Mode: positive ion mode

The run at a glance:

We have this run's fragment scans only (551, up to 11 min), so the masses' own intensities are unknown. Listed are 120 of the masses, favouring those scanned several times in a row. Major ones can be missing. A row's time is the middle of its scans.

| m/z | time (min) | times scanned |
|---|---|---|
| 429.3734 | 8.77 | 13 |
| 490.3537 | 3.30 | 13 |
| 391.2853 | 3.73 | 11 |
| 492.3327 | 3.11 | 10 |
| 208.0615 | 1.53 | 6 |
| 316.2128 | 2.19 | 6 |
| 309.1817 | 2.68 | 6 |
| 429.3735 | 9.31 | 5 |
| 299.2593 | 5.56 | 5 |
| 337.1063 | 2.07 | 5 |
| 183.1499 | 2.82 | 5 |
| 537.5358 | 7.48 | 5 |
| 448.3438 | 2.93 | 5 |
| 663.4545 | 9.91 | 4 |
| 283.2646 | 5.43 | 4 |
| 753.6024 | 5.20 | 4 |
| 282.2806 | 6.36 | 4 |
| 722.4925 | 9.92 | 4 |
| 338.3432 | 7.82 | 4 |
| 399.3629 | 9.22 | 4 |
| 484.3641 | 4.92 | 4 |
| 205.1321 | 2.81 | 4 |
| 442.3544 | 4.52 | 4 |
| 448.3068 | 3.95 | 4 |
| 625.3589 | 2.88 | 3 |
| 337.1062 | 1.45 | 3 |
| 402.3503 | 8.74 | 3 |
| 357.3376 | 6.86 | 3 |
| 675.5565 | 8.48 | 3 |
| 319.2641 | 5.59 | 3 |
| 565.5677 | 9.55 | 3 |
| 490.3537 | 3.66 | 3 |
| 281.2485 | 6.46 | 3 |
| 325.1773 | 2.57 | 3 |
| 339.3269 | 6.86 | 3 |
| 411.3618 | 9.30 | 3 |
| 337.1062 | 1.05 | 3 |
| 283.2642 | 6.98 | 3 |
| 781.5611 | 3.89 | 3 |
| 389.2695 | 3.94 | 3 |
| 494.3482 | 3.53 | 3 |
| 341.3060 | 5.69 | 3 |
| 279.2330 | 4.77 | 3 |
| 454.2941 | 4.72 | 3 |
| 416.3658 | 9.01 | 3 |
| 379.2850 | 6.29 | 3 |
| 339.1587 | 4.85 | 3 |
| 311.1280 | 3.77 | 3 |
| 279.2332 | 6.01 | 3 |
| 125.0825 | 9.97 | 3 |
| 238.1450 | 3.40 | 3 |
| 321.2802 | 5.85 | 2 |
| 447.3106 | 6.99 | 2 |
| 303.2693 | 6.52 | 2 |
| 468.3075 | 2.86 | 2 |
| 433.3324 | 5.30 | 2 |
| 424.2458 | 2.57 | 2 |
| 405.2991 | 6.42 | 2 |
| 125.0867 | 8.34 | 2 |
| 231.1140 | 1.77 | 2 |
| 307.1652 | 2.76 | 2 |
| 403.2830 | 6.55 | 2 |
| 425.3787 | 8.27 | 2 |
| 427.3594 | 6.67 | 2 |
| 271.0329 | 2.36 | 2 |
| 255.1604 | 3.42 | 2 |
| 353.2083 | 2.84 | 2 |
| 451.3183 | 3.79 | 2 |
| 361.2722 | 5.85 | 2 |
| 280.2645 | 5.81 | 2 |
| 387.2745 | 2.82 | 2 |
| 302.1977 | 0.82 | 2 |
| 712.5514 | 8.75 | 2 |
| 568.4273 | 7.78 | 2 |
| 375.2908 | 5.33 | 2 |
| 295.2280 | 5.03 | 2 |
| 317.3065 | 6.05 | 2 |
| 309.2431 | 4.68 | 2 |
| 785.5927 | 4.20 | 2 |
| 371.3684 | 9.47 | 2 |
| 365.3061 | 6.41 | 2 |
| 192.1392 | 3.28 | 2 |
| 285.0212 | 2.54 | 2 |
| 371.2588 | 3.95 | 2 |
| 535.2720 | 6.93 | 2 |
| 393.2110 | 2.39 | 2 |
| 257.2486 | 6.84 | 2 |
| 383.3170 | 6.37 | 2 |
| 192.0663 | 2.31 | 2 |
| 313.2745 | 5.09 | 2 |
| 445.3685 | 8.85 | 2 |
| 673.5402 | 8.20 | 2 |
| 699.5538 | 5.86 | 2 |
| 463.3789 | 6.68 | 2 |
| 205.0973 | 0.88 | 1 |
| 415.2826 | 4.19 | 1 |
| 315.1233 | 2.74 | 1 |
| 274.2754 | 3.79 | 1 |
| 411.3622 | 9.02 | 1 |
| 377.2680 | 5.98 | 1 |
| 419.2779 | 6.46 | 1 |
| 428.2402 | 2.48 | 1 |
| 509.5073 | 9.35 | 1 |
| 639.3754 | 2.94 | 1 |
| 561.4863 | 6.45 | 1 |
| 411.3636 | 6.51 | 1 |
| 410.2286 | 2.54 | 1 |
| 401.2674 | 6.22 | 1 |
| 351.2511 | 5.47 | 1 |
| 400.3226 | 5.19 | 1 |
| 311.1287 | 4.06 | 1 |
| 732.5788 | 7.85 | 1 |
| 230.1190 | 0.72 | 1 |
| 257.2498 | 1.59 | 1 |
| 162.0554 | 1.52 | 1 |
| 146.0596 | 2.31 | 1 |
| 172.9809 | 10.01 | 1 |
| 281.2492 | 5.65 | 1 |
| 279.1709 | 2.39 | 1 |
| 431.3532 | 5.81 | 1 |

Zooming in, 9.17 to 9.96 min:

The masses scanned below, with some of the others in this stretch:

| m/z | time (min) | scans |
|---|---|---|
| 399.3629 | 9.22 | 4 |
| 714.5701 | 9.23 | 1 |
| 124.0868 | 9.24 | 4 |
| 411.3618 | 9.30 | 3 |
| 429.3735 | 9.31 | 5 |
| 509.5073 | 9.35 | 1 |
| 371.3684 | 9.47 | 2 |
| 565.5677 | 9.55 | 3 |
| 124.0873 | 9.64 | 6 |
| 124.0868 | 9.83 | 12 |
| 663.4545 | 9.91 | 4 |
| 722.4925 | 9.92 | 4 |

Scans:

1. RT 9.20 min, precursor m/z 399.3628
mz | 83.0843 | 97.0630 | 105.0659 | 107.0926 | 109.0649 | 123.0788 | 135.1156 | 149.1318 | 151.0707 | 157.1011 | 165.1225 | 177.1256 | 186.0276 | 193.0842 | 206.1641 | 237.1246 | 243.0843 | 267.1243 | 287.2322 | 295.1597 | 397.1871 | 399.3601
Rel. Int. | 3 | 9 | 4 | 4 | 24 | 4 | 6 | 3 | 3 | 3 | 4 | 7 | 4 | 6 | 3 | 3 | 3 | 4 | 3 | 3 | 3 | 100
Ion formula probably C28H47O+.

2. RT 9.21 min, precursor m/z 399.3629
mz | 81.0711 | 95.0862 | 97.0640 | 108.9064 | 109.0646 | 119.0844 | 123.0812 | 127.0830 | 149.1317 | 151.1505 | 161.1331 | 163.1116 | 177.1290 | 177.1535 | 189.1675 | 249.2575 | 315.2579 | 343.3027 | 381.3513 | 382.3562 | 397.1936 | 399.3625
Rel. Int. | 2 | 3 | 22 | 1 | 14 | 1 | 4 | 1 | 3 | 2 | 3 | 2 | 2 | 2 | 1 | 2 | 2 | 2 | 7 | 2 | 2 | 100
Ion C28H47O+, likely [M+H]+ of C28H46O; structure open. Class: Steroids and steroid derivatives.
Chance of each structure for C28H46O [M+H]+: campest-4-en-3-one, CC(C)C(C)CCC(C)C1CCC2C3CCC4=CC(=O)CCC4(C)C3CCC12C, p=18%; CCC(C)CCCC(C)C1CCC2C3CCC4=CC(=O)CCC4(C)C3CCC12C, p=17%; CC(C)CCCC(C)C1CCC2C3C(C)CC4=CC(=O)CCC4(C)C3CCC12C, p=8%; CCC(CCCC1CCC2C3CCC4=CC(=O)CCC4(C)C3CCC12C)C(C)C, p=7%; CC(C)CCCC(C)C1CCC2(C)C3CCC4=CC(=O)CCC4(C)C3CCC12C, p=6%; not listed, p=44%
Peak assignments: 399.3625 C28H47O+ (precursor); 381.3513 C28H45+ (loss of H2O); 249.2575 C18H33+; 163.1116 C11H15O+; 161.1331 C12H17+; 149.1317 C11H17+; 123.0812 C8H11O+; 119.0844 C9H11+; 109.0646 C7H9O+; 97.0640 C6H9O+; 95.0862 C7H11+

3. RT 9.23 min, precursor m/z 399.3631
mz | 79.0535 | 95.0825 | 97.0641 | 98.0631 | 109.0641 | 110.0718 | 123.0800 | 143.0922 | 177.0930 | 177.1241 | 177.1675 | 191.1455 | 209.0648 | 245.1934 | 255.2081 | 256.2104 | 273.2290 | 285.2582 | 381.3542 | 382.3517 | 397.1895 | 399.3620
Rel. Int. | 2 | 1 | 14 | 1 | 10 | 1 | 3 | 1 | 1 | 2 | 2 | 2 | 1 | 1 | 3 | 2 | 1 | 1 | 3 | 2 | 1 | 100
The ion is C28H47O+.
Chance of each structure for C28H46O [M+H]+: CCC(C)CCCC(C)C1CCC2C3CCC4=CC(=O)CCC4(C)C3CCC12C, p=21%; campest-4-en-3-one, CC(C)C(C)CCC(C)C1CCC2C3CCC4=CC(=O)CCC4(C)C3CCC12C, p=12%; CCC(CCCC(C)C)C1CCC2C3CCC4=CC(=O)CCC4(C)C3CCC12C, p=6%; CC(C)CCCC(C)C1CCC2C3C(C)CC4=CC(=O)CCC4(C)C3CCC12C, p=6%; CCC(CCCC1CCC2C3CCC4=CC(=O)CCC4(C)C3CCC12C)C(C)C, p=5%; not listed, p=50%
Peak assignments: 399.3620 C28H47O+ (precursor); 285.2582 C21H33+; 123.0800 C8H11O+; 109.0641 C7H9O+; 97.0641 C6H9O+; 79.0535 C6H7+

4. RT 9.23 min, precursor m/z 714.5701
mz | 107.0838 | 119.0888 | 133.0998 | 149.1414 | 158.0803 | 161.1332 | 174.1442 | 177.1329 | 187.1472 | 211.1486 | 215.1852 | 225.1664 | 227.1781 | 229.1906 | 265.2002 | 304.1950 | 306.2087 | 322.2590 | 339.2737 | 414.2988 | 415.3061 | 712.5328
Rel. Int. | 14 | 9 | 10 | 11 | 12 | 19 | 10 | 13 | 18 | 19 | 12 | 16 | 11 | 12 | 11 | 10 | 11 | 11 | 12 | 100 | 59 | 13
Ion C44H76NO6+, likely [M+H]+ of C44H75NO6; structure open. This scan alone may not settle the call.
Chance of each structure for C44H75NO6 [M+H]+: CCCCCCCCC=CCCCCCCCC(=O)OC1CCC2(C)C(CCC3C2CC(O)C2(C)C(C(C)CCC(=O)NCC(=O)O)CCC32)C1 (in silico), p=12%; not listed, p=88%
Peak assignments: 415.3061 C23H43O6+; 414.2988 C26H40NO3+; 322.2590 C16H36NO5+; 265.2002 C13H29O5+; 227.1781 C17H23+; 211.1486 C16H19+; 187.1472 C14H19+; 161.1332 C12H17+; 158.0803 C7H12NO3+

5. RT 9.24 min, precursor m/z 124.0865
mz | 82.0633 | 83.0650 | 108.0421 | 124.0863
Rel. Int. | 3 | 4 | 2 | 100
The ion is C6H10N3+. This scan alone may not settle the call.

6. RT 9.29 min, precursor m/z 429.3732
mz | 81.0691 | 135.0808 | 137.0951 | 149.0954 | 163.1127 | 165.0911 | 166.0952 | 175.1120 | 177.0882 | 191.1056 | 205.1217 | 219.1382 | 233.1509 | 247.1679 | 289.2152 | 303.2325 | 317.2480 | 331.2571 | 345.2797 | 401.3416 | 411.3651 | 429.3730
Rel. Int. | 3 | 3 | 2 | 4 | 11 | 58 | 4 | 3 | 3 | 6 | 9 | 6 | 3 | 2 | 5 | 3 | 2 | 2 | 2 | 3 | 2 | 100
The ion is C29H49O2+.
Peak assignments: 429.3730 C29H49O2+ (precursor); 401.3416 C27H45O2+ (loss of C2H4); 345.2797 C23H37O2+ (loss of C6H12); 317.2480 C21H33O2+; 303.2325 C20H31O2+; 289.2152 C19H29O2+; 247.1679 C16H23O2+; 219.1382 C14H19O2+; 205.1217 C13H17O2+; 191.1056 C12H15O2+; 175.1120 C12H15O+; 165.0911 C10H13O2+; 163.1127 C11H15O+; 149.0954 C10H13O+; 135.0808 C9H11O+; 81.0691 C6H9+

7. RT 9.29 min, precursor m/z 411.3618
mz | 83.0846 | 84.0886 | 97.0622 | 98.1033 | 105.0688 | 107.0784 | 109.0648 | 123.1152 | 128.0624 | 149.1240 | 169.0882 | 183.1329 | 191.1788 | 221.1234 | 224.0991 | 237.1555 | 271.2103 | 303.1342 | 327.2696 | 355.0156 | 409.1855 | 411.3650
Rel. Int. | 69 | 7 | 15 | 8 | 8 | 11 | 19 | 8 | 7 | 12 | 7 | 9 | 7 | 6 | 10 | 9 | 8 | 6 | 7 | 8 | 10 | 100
Ion formula probably C29H47O+.

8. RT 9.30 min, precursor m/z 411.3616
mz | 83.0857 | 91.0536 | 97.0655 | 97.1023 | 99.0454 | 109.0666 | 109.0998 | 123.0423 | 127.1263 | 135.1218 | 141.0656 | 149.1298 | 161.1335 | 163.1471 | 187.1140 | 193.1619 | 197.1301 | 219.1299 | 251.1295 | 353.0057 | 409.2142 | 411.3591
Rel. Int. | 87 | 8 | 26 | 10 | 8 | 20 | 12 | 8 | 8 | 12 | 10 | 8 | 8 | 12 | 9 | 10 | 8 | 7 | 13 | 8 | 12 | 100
Ion formula probably C29H47O+.
Chance of each structure for C29H46O [M+H]+: Stigmasta-4,22-dien-3-one, CCC(C=CC(C)C1CCC2C3CCC4=CC(=O)CCC4(C)C3CCC12C)C(C)C, p=14%; CCC(=CCC(C)C)C(C)C1CCC2C3CCC4=CC(=O)CCC4(C)C3CCC12C, p=5%; CC(C)=C(C)CCC(C)C1CCC2C3C(C)CC4=CC(=O)CCC4(C)C3CCC12C, p=4%; Stigmasta-4,25-dien-3-one, C=C(C)C(CC)CCC(C)C1CCC2C3CCC4=CC(=O)CCC4(C)C3CCC12C, p=3%; C=C(CCC(C)C1CCC2C3CCC4=CC(=O)CCC4(C)C3CCC12C)C(C)(C)C, p=3%; not listed, p=71%
Peak assignments: 411.3591 C29H47O+ (precursor); 163.1471 C12H19+; 97.0655 C6H9O+; 91.0536 C7H7+; 83.0857 C6H11+

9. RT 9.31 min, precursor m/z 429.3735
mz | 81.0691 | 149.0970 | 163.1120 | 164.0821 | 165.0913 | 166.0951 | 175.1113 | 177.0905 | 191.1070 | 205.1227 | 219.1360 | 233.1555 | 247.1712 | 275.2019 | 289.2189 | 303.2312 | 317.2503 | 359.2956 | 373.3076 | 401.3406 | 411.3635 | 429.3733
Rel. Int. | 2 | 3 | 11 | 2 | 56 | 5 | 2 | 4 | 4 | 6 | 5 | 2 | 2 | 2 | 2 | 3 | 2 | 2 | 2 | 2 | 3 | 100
The ion is C29H49O2+. Class: Prenol lipids.
Peak assignments: 429.3733 C29H49O2+ (precursor); 411.3635 C29H47O+ (loss of H2O); 303.2312 C20H31O2+; 205.1227 C13H17O2+; 191.1070 C12H15O2+; 177.0905 C11H13O2+; 175.1113 C12H15O+; 165.0913 C10H13O2+; 163.1120 C11H15O+; 149.0970 C10H13O+

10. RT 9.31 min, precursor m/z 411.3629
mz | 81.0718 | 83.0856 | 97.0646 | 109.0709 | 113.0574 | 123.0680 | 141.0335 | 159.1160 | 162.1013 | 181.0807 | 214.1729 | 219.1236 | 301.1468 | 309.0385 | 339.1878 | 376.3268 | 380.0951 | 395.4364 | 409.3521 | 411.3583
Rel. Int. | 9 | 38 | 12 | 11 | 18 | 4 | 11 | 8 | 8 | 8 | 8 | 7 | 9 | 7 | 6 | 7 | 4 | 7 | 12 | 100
Precursor loses H2O + NH3 to 376.3268. Low-mass fragments fit 159.1160 C12H15+, 83.0856 C6H11+. No confident formula. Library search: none.

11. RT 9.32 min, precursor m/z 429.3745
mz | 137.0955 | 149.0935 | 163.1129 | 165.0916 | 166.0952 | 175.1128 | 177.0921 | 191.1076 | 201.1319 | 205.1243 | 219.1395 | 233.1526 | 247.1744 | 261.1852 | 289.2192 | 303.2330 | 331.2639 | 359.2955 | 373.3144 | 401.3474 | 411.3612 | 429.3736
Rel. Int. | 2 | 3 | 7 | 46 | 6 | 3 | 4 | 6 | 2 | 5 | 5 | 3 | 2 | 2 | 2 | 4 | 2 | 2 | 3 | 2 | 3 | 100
The ion is C29H49O2+. This scan alone may not settle the call.
Chance of each structure for C29H48O2 [M+H]+: Cc1c(C)c2c(c(C)c1O)CCC(C)(C=CCC(C)CCCC(C)CCCC(C)C)O2, p=28%; Cc1c(C)c2c(c(C)c1O)CCC(C)(CCCC(C)CCCC(C)CCC1CC1C)O2, p=4%; C=C(C)C(CCC(C)CCCC(C)C)CCC1(C)CCc2c(C)c(O)c(C)c(C)c2O1, p=3%; not listed, p=65%
Peak assignments: 429.3736 C29H49O2+ (precursor); 411.3612 C29H47O+ (loss of H2O); 331.2639 C22H35O2+ (loss of C7H14); 303.2330 C20H31O2+; 233.1526 C15H21O2+; 191.1076 C12H15O2+; 165.0916 C10H13O2+; 137.0955 C9H13O+

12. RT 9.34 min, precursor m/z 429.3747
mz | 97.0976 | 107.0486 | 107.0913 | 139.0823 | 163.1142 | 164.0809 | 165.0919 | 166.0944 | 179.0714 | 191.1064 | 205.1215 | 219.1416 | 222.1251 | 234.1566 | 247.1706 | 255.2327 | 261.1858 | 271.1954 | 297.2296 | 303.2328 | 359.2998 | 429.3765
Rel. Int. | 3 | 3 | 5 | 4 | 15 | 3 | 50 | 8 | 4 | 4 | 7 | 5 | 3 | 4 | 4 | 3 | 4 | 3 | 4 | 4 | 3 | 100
Low-mass fragments fit 165.0919 C10H13O2+. Candidate ion formulas, none certain: C29H49O2+, score 0.33. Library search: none.

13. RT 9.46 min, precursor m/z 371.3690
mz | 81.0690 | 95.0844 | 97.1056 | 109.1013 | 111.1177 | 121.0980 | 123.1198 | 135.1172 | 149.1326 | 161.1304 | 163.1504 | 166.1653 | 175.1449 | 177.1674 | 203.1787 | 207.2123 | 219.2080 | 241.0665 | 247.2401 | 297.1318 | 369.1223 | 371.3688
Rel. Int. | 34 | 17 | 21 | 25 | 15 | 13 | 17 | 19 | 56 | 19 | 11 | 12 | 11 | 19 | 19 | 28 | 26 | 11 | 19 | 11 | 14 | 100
Ion formula probably C27H47+.

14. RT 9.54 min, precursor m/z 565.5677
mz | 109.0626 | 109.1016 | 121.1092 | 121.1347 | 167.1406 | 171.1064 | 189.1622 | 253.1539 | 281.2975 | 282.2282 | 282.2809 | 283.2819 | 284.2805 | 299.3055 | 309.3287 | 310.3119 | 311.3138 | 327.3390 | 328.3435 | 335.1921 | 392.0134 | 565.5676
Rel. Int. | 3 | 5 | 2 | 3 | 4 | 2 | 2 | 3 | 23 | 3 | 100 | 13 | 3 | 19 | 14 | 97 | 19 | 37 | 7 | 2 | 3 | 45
Ion formula probably C36H73N2O2+. The call may need more than this one scan.

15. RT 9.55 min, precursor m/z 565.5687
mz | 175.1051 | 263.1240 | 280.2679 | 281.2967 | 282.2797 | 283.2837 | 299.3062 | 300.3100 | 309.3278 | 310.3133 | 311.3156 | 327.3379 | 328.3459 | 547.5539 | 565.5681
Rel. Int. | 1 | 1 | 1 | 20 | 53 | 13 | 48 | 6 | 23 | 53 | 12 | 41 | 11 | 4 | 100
Likely N-[2-(hexadecanoylamino)ethyl]octadecanamide, CCCCCCCCCCCCCCCCCC(=O)NCCNC(=O)CCCCCCCCCCCCCCC or a close isomer (C36H72N2O2, [M+H]+).
Peak assignments: 565.5681 C36H73N2O2+ (precursor); 547.5539 C36H71N2O+ (loss of H2O); 327.3379 C20H43N2O+; 309.3278 C20H41N2+; 299.3062 C18H39N2O+; 282.2797 C18H36NO+; 281.2967 C18H37N2+

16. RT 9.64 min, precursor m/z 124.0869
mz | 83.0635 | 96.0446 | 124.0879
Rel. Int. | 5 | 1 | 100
The ion is C6H10N3+. This scan alone may not settle the call.

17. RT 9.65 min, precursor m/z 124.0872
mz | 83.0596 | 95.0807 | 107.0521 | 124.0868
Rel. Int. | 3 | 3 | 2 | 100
Ion formula probably C6H10N3+.

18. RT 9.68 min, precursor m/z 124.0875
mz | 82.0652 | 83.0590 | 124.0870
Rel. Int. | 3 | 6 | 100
Ion formula probably C6H10N3+. This scan alone may not settle the call.

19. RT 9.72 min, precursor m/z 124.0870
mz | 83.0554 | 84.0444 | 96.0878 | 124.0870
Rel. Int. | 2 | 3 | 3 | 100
The ion is C6H10N3+. This scan alone may not settle the call.

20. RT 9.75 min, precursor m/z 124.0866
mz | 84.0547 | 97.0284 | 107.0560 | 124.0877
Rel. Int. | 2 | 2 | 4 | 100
Ion C6H10N3+, likely [M+H]+ of C6H9N3; structure open.

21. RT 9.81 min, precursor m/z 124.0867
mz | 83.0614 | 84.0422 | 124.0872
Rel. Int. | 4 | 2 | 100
The ion is C6H10N3+. This scan alone may not settle the call.
Peak assignments: 124.0872 C6H10N3+ (precursor); 83.0614 C4H7N2+ (loss of C2H3N)

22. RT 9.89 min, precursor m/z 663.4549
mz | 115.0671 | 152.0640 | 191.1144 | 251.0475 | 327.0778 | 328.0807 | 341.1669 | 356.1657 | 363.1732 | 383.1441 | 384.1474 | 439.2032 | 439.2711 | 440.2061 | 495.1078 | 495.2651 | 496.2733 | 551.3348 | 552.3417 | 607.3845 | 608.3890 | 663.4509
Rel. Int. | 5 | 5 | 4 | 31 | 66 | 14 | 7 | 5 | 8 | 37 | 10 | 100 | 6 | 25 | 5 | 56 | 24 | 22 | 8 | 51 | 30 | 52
Likely Tris(2,4-di-tert-butylphenyl)phosphate, CC(C)(C)c1ccc(OP(=O)(Oc2ccc(C(C)(C)C)cc2C(C)(C)C)Oc2ccc(C(C)(C)C)cc2C(C)(C)C)c(C(C)(C)C)c1 (C42H63O4P, [M+H]+).
Chance of each structure for C42H63O4P [M+H]+: Tris(2,4-di-tert-butylphenyl)phosphate, CC(C)(C)c1ccc(OP(=O)(Oc2ccc(C(C)(C)C)cc2C(C)(C)C)Oc2ccc(C(C)(C)C)cc2C(C)(C)C)c(C(C)(C)C)c1, p=81%; not listed, p=19%
Peak assignments: 663.4509 C42H64O4P+ (precursor); 496.2733 C30H41O4P+•; 495.2651 C30H40O4P+; 439.2032 C26H32O4P+; 327.0778 C18H16O4P+

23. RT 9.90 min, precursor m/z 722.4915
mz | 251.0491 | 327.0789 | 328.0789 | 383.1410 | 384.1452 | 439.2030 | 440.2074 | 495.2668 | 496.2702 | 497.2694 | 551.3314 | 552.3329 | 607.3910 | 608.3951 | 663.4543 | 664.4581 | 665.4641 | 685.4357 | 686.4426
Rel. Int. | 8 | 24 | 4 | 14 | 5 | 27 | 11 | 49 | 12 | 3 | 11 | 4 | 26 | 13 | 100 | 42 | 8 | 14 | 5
Ion formula probably C44H69NO5P+.
Peak assignments: 663.4543 C42H64O4P+ (loss of C2H5NO); 608.3951 C38H57O4P+•; 607.3910 C38H56O4P+; 551.3314 C34H48O4P+; 495.2668 C30H40O4P+; 439.2030 C26H32O4P+

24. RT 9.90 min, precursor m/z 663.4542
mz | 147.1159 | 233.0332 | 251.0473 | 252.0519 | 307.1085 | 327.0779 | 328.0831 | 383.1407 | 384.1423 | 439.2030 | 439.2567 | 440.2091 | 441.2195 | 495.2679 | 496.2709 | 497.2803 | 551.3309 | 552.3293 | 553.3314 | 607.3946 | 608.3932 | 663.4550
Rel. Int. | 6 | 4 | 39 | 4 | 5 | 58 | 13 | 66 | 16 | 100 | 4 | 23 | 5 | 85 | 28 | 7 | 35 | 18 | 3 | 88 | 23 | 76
Putatively Tris(2,4-di-tert-butylphenyl)phosphate (C42H63O4P, [M+H]+): CC(C)(C)c1ccc(OP(=O)(Oc2ccc(C(C)(C)C)cc2C(C)(C)C)Oc2ccc(C(C)(C)C)cc2C(C)(C)C)c(C(C)(C)C)c1 Stereochemistry is not determined.
Peak assignments: 663.4550 C42H64O4P+ (precursor); 607.3946 C38H56O4P+ (loss of C4H8); 551.3309 C34H48O4P+; 495.2679 C30H40O4P+; 439.2030 C26H32O4P+; 383.1407 C22H24O4P+

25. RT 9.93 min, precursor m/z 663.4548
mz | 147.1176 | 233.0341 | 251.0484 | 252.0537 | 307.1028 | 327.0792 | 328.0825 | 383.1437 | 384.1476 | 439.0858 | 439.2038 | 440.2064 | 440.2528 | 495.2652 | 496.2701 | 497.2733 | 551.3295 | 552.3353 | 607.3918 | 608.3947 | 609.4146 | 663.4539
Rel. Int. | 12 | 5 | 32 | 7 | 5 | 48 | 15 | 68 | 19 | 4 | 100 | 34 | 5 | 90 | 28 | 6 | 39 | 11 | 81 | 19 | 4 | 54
[M+H]+ of C42H63O4P. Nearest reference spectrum Tris(2,4-di-tert-butylphenyl)phosphate, CC(C)(C)c1cc(C(C)(C)C)ccc1OP(=O)(Oc1ccc(C(C)(C)C)cc1C(C)(C)C)Oc1ccc(C(C)(C)C)cc1C(C)(C)C; the fit is partial, so an isomer is as likely.
Peak assignments: 663.4539 C42H64O4P+ (precursor); 607.3918 C38H56O4P+ (loss of C4H8); 551.3295 C34H48O4P+; 495.2652 C30H40O4P+; 439.2038 C26H32O4P+

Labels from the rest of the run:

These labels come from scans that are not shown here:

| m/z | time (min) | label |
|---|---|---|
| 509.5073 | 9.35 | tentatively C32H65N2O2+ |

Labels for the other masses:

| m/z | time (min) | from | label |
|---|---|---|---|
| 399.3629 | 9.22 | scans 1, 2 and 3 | probably C28H46O [M+H]+ |
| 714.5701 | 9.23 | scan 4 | probably C44H75NO6 [M+H]+ |
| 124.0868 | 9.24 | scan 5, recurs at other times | probably C6H10N3+ (perhaps background, or a peak's tail) |
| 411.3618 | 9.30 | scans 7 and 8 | tentatively C29H47O+ |
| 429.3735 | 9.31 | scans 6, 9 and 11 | C29H49O2+ |
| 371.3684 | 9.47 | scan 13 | tentatively C27H47+ |
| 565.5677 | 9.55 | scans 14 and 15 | likely N-[2-(hexadecanoylamino)ethyl]octadecanamide or an isomer, C36H72N2O2 [M+H]+, usually a lab contaminant |
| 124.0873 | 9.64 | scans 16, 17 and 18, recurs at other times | probably C6H10N3+ (perhaps background, or a peak's tail) |
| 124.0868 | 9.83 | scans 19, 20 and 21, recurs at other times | probably C6H9N3 [M+H]+ (perhaps background, or a peak's tail) |
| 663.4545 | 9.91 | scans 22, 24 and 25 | likely Tris(2,4-di-tert-butylphenyl)phosphate, C42H63O4P [M+H]+, usually a lab contaminant |
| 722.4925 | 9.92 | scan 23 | tentatively C44H69NO5P+ |